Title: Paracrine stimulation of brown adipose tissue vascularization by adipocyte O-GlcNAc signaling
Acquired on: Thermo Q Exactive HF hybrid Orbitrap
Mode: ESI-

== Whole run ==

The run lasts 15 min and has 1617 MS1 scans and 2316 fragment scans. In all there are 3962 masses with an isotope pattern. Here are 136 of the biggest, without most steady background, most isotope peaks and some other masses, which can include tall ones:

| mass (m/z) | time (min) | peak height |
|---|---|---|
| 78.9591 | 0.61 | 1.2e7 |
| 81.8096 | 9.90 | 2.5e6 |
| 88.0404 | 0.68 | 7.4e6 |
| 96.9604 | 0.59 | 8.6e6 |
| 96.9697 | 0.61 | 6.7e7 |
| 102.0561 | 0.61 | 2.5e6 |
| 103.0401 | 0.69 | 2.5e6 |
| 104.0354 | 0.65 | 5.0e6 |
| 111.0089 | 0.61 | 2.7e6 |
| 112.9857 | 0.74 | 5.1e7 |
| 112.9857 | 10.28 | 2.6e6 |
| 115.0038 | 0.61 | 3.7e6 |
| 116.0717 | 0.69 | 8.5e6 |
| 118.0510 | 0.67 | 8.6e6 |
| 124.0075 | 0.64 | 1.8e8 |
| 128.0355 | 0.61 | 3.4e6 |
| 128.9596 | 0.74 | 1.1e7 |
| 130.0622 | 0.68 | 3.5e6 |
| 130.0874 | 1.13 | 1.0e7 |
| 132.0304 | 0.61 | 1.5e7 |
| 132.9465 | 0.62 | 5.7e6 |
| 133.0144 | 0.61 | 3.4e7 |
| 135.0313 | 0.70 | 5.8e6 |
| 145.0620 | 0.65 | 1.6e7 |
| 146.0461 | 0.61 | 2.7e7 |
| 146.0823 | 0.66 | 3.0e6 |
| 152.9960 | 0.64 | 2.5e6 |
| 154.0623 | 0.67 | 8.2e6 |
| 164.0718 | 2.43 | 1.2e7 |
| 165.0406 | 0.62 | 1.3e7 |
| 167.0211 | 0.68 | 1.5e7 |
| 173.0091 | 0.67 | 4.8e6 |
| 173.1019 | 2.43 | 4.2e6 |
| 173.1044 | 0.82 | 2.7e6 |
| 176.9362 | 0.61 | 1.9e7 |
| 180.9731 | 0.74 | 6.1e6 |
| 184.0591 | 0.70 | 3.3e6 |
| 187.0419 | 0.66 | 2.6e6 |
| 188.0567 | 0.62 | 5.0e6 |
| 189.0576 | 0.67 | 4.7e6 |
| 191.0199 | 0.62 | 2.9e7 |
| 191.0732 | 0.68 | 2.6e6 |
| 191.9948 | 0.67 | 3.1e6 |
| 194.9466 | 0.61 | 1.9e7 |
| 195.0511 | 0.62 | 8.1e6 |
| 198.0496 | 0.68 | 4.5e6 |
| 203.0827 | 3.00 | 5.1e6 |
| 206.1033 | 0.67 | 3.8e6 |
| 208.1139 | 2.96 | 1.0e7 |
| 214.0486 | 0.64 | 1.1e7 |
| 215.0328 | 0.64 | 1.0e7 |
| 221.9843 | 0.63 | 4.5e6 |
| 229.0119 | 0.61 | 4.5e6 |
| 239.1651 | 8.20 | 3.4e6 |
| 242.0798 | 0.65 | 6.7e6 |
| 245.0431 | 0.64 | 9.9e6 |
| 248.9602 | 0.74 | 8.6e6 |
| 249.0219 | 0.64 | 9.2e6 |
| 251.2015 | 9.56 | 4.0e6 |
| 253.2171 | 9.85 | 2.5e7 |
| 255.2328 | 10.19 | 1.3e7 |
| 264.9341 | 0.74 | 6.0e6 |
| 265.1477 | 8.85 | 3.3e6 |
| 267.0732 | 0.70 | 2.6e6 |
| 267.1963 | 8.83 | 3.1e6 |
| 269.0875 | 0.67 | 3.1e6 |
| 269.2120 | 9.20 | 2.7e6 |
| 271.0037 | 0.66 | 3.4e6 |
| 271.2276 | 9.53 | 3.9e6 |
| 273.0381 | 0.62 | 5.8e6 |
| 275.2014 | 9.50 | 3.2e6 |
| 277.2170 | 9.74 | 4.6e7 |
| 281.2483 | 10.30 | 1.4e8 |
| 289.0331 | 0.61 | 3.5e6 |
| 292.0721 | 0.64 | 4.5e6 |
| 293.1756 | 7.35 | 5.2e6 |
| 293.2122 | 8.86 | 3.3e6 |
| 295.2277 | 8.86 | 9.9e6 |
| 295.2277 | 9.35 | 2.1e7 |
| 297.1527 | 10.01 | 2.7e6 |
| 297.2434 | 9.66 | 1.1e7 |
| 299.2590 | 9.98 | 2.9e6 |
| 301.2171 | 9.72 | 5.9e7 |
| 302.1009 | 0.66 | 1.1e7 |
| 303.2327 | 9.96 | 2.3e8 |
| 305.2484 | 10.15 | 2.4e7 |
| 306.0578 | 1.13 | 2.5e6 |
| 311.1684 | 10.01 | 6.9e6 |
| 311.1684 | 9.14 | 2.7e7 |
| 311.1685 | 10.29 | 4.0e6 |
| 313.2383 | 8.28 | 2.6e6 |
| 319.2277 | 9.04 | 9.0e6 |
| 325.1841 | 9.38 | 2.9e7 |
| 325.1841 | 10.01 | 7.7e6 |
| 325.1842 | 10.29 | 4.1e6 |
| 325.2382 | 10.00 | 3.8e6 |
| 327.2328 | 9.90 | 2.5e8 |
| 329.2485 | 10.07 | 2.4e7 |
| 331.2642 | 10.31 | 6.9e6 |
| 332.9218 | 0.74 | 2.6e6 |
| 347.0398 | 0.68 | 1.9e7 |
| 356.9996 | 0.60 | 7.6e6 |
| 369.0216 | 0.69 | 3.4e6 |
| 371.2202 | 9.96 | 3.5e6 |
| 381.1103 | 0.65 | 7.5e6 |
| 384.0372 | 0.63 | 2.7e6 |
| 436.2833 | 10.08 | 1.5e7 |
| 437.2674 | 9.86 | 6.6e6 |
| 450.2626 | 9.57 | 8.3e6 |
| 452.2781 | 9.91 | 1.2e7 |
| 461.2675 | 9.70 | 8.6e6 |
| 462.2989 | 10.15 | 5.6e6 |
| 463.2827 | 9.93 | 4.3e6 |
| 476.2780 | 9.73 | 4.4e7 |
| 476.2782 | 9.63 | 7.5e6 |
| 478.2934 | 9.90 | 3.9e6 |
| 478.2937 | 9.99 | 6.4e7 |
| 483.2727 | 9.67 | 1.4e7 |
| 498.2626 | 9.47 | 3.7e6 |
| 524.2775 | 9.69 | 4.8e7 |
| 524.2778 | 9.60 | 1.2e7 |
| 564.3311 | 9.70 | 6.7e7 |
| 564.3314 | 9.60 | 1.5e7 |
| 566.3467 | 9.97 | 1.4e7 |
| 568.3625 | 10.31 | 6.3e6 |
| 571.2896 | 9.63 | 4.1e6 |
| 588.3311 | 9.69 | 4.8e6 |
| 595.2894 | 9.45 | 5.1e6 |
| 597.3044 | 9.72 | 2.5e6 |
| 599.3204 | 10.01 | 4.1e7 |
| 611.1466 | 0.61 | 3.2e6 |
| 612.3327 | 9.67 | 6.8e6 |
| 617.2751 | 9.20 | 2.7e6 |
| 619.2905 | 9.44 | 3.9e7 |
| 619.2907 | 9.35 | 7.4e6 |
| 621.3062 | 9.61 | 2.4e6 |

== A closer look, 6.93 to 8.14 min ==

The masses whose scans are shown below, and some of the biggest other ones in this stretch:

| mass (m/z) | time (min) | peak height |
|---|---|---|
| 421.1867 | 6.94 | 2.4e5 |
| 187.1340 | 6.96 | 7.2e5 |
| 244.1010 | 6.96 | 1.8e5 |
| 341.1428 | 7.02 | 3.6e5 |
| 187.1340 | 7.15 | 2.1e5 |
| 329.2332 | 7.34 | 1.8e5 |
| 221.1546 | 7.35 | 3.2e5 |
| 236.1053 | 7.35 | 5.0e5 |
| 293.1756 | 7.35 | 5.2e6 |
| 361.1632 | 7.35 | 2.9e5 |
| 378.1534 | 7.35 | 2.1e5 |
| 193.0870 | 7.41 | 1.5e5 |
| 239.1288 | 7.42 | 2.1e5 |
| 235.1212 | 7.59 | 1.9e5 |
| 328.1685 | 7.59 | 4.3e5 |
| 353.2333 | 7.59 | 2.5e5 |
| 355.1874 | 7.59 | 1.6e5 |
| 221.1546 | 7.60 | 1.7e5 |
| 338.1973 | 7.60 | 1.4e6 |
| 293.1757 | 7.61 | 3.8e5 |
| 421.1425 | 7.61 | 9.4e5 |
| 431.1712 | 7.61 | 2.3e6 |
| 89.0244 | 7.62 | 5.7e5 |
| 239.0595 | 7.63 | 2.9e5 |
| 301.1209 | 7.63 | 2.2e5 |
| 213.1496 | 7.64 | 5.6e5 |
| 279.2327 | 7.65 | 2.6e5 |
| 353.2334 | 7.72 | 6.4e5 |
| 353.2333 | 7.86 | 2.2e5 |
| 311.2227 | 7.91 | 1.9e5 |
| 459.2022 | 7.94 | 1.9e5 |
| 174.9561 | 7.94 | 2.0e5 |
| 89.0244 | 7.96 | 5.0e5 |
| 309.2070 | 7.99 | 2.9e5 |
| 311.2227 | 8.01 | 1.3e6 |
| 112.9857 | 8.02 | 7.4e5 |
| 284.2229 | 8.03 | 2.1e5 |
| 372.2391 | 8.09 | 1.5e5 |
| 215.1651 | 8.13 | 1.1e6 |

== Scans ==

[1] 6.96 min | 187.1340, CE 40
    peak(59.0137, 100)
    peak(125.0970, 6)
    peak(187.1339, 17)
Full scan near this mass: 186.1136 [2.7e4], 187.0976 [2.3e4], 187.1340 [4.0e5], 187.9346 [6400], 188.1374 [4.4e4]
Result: Composition C10H19O3-; not identified further.
Peak formulas, by exact mass:
m/z 187.1339 C10H19O3- (precursor)
m/z 125.0970 C8H13O-
m/z 59.0137 C2H3O2-

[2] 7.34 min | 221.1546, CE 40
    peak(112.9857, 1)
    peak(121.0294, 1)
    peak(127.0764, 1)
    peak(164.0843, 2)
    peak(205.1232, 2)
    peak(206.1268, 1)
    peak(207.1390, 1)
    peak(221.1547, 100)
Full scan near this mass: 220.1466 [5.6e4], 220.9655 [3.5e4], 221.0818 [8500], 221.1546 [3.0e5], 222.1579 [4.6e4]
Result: Composition C14H21O2-; not identified further. Possibly formed in the source.
Peak formulas, by exact mass:
m/z 221.1547 C14H21O2- (precursor)
m/z 207.1390 C13H19O2-
m/z 205.1232 C13H17O2-
m/z 164.0843 C10H12O2-•
m/z 127.0764 C7H11O2-
m/z 121.0294 C7H5O2-

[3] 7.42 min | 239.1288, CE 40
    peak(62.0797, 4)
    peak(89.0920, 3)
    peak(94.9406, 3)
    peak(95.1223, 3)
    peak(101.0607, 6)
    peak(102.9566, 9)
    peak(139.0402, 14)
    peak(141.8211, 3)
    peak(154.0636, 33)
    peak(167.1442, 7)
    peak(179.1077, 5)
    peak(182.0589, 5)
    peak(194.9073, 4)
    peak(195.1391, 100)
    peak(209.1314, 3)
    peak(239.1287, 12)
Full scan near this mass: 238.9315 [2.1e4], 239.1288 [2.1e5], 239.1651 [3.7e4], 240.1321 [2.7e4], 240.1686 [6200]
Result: Likely formula C13H20O4 ([M-H]-, ion C13H19O4-).
Peak formulas, by exact mass:
m/z 239.1287 C13H19O4- (precursor)
m/z 195.1391 C12H19O2-
m/z 179.1077 C11H15O2-
m/z 167.1442 C11H19O-
m/z 154.0636 C8H10O3-•
m/z 139.0402 C7H7O3-
m/z 101.0607 C5H9O2-
Candidates for C13H20O4 [M-H]-, with the chance of each:
CC(C)CC(=O)C1=C(O)C(CC(C)C)OC1=O 0.07
CC(C)(C)C(=O)C1(O)OC(=O)C=C1C(C)(C)C (in silico) 0.07
something else 0.86

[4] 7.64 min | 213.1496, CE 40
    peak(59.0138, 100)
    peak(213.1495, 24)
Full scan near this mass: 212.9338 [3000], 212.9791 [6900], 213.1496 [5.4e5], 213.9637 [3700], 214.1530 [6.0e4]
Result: Composition C12H21O3-; not identified further.
Peak formulas, by exact mass:
m/z 213.1495 C12H21O3- (precursor)
m/z 59.0138 C2H3O2-

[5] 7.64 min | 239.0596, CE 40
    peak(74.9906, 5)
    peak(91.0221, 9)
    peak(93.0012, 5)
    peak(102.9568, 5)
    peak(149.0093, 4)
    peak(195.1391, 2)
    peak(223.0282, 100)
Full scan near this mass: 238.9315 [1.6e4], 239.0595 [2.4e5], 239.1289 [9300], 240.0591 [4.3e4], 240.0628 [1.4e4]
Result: Ranked ion formulas (unconfirmed): C8H15O6S-, score 0.85; C9H11N4O2S-, score 0.09. The first would be C8H16O6S as [M-H]-. Assuming C8H15O6S-: assigned ions: 223.0282 C7H11O6S-, 149.0093 C4H5O6-, 93.0012 C2H5O2S-, 91.0221 C3H7OS-, 74.9906 C2H3OS-. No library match.

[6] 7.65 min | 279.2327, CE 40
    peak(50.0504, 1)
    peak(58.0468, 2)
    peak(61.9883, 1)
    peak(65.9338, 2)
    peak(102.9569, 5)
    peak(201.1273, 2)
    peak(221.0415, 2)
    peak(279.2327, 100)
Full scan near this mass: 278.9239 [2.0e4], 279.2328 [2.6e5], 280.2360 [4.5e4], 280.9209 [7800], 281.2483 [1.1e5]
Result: Best ion formula, uncertain: C18H31O2-.

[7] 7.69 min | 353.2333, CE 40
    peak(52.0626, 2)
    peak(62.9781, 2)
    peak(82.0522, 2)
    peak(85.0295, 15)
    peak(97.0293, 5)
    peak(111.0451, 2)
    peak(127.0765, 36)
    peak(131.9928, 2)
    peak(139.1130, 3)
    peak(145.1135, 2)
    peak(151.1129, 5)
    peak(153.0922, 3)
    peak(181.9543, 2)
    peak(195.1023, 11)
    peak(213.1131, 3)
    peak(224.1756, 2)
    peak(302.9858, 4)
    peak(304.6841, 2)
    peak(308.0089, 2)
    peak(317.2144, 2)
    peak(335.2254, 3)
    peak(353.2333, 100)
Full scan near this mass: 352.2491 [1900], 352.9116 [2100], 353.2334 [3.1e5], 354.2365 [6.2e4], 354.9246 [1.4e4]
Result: A weak lead: FA 20:3;O3, C20H34O5, [M-H]-.
Peak formulas, by exact mass:
m/z 353.2333 C20H33O5- (precursor)
m/z 317.2144 C20H29O3-
m/z 213.1131 C11H17O4-
m/z 195.1023 C11H15O3-
m/z 153.0922 C9H13O2-
m/z 151.1129 C10H15O-
m/z 139.1130 C9H15O-
m/z 127.0765 C7H11O2-
m/z 111.0451 C6H7O2-
m/z 97.0293 C5H5O2-
m/z 85.0295 C4H5O2-

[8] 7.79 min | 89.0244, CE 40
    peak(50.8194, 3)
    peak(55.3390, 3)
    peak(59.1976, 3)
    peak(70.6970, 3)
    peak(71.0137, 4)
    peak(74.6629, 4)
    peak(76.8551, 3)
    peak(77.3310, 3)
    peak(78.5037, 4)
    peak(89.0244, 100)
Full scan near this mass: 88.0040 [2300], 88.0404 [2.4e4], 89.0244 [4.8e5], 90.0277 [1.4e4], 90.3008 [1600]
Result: Composition C3H5O3-; not identified further. This scan alone may not settle the call.

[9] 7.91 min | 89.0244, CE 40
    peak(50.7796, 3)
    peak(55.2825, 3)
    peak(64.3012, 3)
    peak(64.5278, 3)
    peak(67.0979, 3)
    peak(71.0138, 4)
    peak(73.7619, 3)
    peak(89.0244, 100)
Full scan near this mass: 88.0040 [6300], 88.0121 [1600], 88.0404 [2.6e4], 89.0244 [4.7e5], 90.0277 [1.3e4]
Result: Composition C3H5O3-; not identified further. This scan alone may not settle the call.

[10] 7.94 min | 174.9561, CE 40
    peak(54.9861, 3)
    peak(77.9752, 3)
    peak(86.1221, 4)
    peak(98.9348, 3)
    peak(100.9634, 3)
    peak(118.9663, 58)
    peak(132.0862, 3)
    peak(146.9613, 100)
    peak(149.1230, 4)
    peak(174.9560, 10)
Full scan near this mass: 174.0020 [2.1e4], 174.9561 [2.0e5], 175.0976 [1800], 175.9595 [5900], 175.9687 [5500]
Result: Probably not a sample metabolite as such: calcium adduct ion, CaC3H3O6-. This scan alone may not settle the call.

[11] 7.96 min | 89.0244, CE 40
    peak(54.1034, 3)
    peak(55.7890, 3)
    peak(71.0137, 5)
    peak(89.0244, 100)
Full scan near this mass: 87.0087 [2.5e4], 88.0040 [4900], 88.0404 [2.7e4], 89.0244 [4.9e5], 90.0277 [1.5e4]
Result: Composition C3H5O3-; not identified further. This scan alone may not settle the call.

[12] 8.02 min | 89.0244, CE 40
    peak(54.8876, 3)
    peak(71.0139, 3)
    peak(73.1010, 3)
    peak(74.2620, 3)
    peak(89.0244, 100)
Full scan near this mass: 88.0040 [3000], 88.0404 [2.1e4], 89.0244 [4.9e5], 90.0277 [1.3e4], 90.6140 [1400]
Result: Composition C3H5O3-; not identified further. This scan alone may not settle the call.

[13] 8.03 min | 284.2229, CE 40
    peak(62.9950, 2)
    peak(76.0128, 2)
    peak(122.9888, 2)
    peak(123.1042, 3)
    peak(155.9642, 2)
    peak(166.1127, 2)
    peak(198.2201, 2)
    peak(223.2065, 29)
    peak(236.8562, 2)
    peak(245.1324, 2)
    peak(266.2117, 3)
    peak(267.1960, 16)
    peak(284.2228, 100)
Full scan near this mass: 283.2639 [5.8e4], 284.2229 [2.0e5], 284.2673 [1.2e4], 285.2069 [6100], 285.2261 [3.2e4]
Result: Neutral losses: NH3 to 267.1960, H2O to 266.2117. Ranked ion formulas (unconfirmed): C16H30NO3-, score 0.94. The first would be C16H31NO3 as [M-H]-. Assuming C16H30NO3-: fragments: 267.1960 C16H27O3-, 266.2117 C16H28NO2-, 223.2065 C15H27O-. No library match.

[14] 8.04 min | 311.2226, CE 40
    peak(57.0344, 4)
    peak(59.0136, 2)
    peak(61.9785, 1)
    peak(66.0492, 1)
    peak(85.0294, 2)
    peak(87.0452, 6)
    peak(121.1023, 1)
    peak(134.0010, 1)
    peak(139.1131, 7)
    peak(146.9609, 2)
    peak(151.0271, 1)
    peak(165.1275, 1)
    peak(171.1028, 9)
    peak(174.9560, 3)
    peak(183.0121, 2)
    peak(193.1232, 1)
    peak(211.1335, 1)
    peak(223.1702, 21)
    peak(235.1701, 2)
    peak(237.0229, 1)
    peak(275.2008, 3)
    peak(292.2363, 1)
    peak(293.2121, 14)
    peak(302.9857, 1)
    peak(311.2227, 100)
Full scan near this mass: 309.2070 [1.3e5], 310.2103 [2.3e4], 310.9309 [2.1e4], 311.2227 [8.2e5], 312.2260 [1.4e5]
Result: Composition C18H31O4-; not identified further. Likely class: Fatty Acyls.
Peak formulas, by exact mass:
m/z 311.2227 C18H31O4- (precursor)
m/z 293.2121 C18H29O3-
m/z 275.2008 C18H27O2-
m/z 235.1701 C15H23O2-
m/z 223.1702 C14H23O2-
m/z 211.1335 C12H19O3-
m/z 193.1232 C12H17O2-
m/z 171.1028 C9H15O3-
m/z 165.1275 C11H17O-
m/z 139.1131 C9H15O-
m/z 121.1023 C9H13-
m/z 87.0452 C4H7O2-
m/z 85.0294 C4H5O2-
m/z 59.0136 C2H3O2-
m/z 57.0344 C3H5O-

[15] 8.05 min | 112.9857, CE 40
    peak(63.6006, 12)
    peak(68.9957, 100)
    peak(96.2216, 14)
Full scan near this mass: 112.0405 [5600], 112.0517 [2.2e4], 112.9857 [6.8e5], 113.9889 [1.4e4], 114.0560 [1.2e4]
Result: Composition C2F3O2-; not identified further. Likely class: Carboxylic acids and derivatives. This scan alone may not settle the call.
Peak formulas, by exact mass:
m/z 68.9957 CF3-

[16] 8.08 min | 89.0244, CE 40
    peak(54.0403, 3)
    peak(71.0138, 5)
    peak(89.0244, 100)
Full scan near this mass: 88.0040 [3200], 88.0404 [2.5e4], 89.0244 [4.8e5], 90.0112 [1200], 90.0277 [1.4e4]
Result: Likely formula C3H6O3 ([M-H]-, ion C3H5O3-). This scan alone may not settle the call.
Peak formulas, by exact mass:
m/z 89.0244 C3H5O3- (precursor)
m/z 71.0138 C3H3O2-
Candidates for C3H6O3 [M-H]-, with the chance of each:
Lactic acid, CC(O)C(=O)O 0.31
1-hydroperoxyprop-2-en-1-ol, C=CC(O)OO 0.09
3,3-dihydroxypropanal, O=CCC(O)O 0.09
Dihydroxyacetone, O=C(CO)CO 0.03
something else 0.48

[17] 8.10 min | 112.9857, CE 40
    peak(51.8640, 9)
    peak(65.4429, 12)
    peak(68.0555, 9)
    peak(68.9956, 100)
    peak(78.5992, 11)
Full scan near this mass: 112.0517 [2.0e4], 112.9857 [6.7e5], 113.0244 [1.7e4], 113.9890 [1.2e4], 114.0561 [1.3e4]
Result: Composition C2F3O2-; not identified further. This scan alone may not settle the call.
Peak formulas, by exact mass:
m/z 68.9956 CF3-

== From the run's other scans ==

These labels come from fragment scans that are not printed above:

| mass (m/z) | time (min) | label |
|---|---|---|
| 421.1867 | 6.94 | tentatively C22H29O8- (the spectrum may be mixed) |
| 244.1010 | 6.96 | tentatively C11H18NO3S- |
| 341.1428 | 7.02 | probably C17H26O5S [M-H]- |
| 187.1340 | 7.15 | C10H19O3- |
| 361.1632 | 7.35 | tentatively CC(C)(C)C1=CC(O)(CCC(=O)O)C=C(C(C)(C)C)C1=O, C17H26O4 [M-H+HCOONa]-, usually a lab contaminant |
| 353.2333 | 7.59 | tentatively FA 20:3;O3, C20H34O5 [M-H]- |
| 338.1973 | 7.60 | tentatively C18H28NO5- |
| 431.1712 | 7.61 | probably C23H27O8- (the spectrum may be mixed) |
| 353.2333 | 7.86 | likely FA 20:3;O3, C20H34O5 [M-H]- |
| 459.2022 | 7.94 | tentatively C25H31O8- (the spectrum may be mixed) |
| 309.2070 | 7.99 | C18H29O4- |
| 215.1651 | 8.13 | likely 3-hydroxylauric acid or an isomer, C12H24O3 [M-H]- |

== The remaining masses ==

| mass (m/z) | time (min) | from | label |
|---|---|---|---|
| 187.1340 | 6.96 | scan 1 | C10H19O3- |
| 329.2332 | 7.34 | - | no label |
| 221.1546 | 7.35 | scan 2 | C14H21O2- |
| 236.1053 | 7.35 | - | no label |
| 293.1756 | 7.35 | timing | probably [M-H]- of the molecule that gives 361.1632 (tentatively CC(C)(C)C1=CC(O)(CCC(=O)O)C=C(C(C)(C)C)C1=O), usually a lab contaminant |
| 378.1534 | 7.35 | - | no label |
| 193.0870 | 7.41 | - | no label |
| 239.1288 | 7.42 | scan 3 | probably C13H20O4 [M-H]- |
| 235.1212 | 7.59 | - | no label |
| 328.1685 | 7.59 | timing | probably [M+Cl]- of the molecule that gives 338.1973 (tentatively C17H27NO3) |
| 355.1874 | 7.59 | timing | probably [M+NO3]- of the molecule that gives 338.1973 (tentatively C17H27NO3) |
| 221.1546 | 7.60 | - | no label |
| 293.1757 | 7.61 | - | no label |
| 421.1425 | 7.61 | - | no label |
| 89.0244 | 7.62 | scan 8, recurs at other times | probably C3H5O3- (perhaps background, or a peak's tail) |
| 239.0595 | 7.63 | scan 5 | no label |
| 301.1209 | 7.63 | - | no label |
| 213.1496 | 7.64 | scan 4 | C12H21O3- |
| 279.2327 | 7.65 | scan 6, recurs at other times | tentatively C18H31O2- (perhaps background, or a peak's tail) |
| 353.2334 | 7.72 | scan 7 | tentatively FA 20:3;O3, C20H34O5 [M-H]- |
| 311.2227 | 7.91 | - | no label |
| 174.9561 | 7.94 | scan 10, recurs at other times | probably a calcium adduct ion (perhaps background, or a peak's tail) |
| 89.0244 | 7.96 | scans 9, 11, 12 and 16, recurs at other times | probably C3H6O3 [M-H]- (perhaps background, or a peak's tail) |
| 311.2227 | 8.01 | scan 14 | C18H31O4- |
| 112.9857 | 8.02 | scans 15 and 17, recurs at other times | probably C2F3O2- (perhaps background, or a peak's tail) |
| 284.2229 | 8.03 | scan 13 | no label |
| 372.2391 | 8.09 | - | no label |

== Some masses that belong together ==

- At 7.35 min, 2 masses probably come from one molecule, tentatively CC(C)(C)C1=CC(O)(CCC(=O)O)C=C(C(C)(C)C)C1=O (C17H26O4), usually a lab contaminant: 361.1632 [M-H+HCOONa]- and 293.1756 [M-H]-.
- At 7.60 min, 3 masses probably come from one molecule, C17H27NO3: 338.1973 [M+HCOO]-, 328.1685 [M+Cl]- and 355.1874 [M+NO3]-.